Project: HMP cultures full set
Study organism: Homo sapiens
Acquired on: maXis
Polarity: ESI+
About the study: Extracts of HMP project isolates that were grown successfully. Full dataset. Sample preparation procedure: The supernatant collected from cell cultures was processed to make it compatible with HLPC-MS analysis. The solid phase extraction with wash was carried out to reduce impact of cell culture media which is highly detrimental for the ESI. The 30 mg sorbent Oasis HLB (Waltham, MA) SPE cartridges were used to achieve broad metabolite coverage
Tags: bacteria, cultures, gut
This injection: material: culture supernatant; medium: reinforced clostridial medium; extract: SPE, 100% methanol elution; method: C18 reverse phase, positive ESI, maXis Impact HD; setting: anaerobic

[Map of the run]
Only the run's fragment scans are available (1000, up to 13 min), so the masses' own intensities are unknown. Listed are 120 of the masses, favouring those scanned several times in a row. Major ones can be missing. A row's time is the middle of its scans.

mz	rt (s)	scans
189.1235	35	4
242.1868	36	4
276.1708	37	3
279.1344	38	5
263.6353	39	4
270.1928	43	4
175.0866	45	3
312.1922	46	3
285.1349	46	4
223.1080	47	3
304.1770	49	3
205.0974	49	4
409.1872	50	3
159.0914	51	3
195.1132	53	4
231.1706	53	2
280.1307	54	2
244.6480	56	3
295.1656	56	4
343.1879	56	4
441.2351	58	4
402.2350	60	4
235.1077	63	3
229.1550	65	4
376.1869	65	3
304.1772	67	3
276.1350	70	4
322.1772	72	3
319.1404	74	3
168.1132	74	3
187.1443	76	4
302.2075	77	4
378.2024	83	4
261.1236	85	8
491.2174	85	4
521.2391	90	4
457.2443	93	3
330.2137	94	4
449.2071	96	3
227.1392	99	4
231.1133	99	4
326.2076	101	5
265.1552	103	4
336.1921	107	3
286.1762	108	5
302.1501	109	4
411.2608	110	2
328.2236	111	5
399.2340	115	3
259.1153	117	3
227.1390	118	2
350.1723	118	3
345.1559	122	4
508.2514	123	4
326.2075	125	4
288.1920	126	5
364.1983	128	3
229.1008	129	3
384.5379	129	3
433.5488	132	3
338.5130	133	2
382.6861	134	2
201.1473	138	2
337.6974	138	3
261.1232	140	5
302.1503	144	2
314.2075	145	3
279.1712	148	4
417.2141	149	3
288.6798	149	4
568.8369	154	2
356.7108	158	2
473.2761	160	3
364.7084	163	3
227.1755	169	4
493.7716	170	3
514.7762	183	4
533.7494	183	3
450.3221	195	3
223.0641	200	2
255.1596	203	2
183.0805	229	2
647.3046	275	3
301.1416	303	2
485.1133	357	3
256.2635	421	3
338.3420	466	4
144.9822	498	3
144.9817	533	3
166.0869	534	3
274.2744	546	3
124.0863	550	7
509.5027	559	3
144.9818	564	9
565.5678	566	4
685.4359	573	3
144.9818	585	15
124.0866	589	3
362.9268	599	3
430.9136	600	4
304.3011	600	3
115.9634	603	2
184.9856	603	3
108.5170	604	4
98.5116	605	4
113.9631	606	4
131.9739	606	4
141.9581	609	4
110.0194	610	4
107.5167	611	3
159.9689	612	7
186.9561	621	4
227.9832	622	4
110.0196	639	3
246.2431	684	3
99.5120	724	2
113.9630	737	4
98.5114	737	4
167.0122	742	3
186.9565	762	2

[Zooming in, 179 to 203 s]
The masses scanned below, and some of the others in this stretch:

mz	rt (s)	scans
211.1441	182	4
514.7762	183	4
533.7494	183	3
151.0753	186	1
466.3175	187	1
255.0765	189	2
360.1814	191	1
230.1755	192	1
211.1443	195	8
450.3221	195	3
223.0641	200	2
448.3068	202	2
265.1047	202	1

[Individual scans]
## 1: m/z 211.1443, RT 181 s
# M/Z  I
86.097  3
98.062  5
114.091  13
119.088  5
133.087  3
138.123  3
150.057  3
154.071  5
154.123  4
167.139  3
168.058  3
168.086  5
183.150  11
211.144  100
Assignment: [M+H]+ of C11H18N2O2; a weak lead is Cyclo(proline-leucine), CC(C)CC1NC(=O)C2CCCN2C1=O or something close to it.

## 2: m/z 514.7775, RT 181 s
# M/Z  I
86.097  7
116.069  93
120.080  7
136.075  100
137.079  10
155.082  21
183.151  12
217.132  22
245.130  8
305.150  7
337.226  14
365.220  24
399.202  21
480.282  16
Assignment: Fragments with one fitting formula: 120.080 C8H10N+, 116.069 C5H10NO2+, 86.097 C5H12N+.

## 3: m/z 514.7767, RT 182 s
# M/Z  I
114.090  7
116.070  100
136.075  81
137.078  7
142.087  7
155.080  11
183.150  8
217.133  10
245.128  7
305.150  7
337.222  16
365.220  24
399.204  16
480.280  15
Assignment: Fragments with one fitting formula: 142.087 C7H12NO2+, 116.070 C5H10NO2+.

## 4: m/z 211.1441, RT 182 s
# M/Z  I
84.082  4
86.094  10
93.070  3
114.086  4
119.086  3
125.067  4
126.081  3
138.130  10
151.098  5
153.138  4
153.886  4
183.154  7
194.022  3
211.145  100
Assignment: The ion is C11H19N2O2+.

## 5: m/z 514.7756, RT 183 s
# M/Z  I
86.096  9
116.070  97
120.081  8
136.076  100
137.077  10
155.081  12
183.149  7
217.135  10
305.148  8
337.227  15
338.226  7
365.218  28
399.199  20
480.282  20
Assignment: Fragments with one fitting formula: 120.081 C8H10N+, 116.070 C5H10NO2+, 86.096 C5H12N+.

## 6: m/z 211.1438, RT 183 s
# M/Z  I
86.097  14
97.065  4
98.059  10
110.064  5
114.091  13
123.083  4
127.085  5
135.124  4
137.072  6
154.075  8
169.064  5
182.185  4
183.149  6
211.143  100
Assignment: [M+H]+ of C11H18N2O2; a weak lead is Cyclo(proline-leucine), CC(C)CC1NC(=O)C2CCCN2C1=O or something close to it. Estimated probability 0.65. Class: Carboxylic acids and derivatives.
Annotated peaks:
m/z 211.143 C11H19N2O2+ precursor
m/z 183.149 C10H19N2O+ (CO lost)
m/z 127.085 C6H11N2O+ (C5H8O lost)
m/z 114.091 C6H12NO+ (C5H7NO lost)
m/z 98.059 C5H8NO+ (C6H11NO lost)
m/z 97.065 C6H9O+ (C5H10N2O lost)
m/z 86.097 C5H12N+ (C6H7NO2 lost)
Chance of each structure for C11H18N2O2 [M+H]+:
Cyclo(proline-leucine), CC(C)CC1NC(=O)C2CCCN2C1=O: 43%
CCCCC1NC(=O)C2CCCN2C1=O: 4%
other: 53%

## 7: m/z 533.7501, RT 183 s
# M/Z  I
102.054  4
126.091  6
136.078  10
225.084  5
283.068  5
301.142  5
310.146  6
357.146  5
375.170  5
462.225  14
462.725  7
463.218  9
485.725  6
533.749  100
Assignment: Fragments with one fitting formula: 102.054 C4H8NO2+.

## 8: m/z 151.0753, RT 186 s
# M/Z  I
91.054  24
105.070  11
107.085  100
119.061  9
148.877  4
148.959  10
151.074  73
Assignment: Likely formula C9H10O2 ([M+H]+, ion C9H11O2+). Estimated probability 0.97. Class: Benzene and substituted derivatives.
Annotated peaks:
m/z 151.074 C9H11O2+ precursor
m/z 107.085 C8H11+ (CO2 lost)
m/z 105.070 C8H9+ (CH2O2 lost)
m/z 91.054 C7H7+ (C2H4O2 lost)
Chance of each structure for C9H10O2 [M+H]+:
3,4-Dimethylbenzoic acid, Cc1ccc(C(=O)O)cc1C: 23%
Hydrocinnamic acid, O=C(O)CCc1ccccc1: 9%
3,5-dimethylbenzoic acid, Cc1cc(C)cc(C(=O)O)c1: 8%
2,3-dimethylbenzoic acid, Cc1cccc(C(=O)O)c1C: 7%
2,4-dimethylbenzoic acid, Cc1ccc(C(=O)O)c(C)c1: 5%
other: 48%

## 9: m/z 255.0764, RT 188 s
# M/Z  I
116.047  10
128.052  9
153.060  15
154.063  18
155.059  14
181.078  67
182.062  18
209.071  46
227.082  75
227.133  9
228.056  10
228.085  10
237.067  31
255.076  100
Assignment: The ion is C14H11N2O3+. This scan alone may not settle the call.

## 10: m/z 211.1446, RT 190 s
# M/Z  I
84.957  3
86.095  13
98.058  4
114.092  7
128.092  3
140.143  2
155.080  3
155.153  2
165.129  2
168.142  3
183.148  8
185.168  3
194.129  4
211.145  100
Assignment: Candidate ion formulas, none certain: C11H19N2O2+ 0.30. Fragments with one fitting formula: 140.143 C9H18N+, 114.092 C6H12NO+, 86.095 C5H12N+. Often a marker: 86.095 (leucine or isoleucine immonium); isomers are possible.

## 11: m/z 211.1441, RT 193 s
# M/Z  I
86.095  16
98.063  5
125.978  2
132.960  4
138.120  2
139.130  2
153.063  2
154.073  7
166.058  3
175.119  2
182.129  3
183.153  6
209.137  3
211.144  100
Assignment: Likely formula C11H18N2O2 ([M+H]+, ion C11H19N2O2+).

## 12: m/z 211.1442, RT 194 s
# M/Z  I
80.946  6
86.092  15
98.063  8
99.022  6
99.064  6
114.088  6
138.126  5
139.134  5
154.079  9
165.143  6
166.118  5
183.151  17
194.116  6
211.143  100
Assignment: The ion is C11H19N2O2+.

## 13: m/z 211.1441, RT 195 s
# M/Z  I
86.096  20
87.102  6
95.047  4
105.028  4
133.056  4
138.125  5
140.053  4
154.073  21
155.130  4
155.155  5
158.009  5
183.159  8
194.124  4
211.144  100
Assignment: Likely formula C11H18N2O2 ([M+H]+, ion C11H19N2O2+).

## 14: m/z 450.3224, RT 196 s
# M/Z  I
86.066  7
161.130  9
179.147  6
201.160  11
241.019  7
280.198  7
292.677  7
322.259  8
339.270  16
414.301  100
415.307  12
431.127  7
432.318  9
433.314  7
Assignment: Tentatively glycodeoxycholic acid, CC(CCC(=O)NCC(=O)O)C1CCC2C3CCC4CC(O)CCC4(C)C3CC(O)C12C (C26H43NO5, [M+H]+). Estimated probability 0.57. Class: Steroids and steroid derivatives.
Annotated peaks:
m/z 414.301 C26H40NO3+ (2 H2O lost)
m/z 322.259 C16H36NO5+ (C10H8 lost)
Chance of each structure for C26H43NO5 [M+H]+:
glycodeoxycholic acid, CC(CCC(=O)NCC(=O)O)C1CCC2C3CCC4CC(O)CCC4(C)C3CC(O)C12C: 57%
Glycohyodeoxycholic acid, CC(CCC(=O)NCC(=O)O)C1CCC2C3CC(O)C4CC(O)CCC4(C)C3CCC12C: 7%
other: 36%

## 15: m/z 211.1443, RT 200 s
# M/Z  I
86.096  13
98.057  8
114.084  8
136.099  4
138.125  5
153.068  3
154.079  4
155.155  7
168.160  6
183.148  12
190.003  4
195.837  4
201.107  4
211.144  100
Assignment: [M+H]+ of C11H18N2O2; a weak lead is Cyclo(proline-leucine), CC(C)CC1NC(=O)C2CCCN2C1=O or something close to it.

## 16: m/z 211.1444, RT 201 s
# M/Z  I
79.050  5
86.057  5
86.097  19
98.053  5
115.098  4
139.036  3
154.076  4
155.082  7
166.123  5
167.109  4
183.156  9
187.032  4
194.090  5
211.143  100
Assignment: Likely formula C11H18N2O2 ([M+H]+, ion C11H19N2O2+).

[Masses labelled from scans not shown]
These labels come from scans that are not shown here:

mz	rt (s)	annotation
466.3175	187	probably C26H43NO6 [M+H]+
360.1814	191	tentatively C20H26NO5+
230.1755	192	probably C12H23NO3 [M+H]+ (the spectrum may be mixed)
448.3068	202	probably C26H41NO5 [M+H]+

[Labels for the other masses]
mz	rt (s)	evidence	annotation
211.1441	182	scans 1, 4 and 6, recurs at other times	tentatively Cyclo(proline-leucine) or an isomer, C11H18N2O2 [M+H]+ (perhaps background, or a peak's tail)
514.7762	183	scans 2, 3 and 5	unknown
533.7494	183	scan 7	unknown
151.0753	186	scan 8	probably C9H10O2 [M+H]+
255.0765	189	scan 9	probably C14H11N2O3+
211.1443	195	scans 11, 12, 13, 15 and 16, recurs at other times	tentatively Cyclo(proline-leucine) or an isomer, C11H18N2O2 [M+H]+ (perhaps background, or a peak's tail)
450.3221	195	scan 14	tentatively glycodeoxycholic acid, C26H43NO5 [M+H]+
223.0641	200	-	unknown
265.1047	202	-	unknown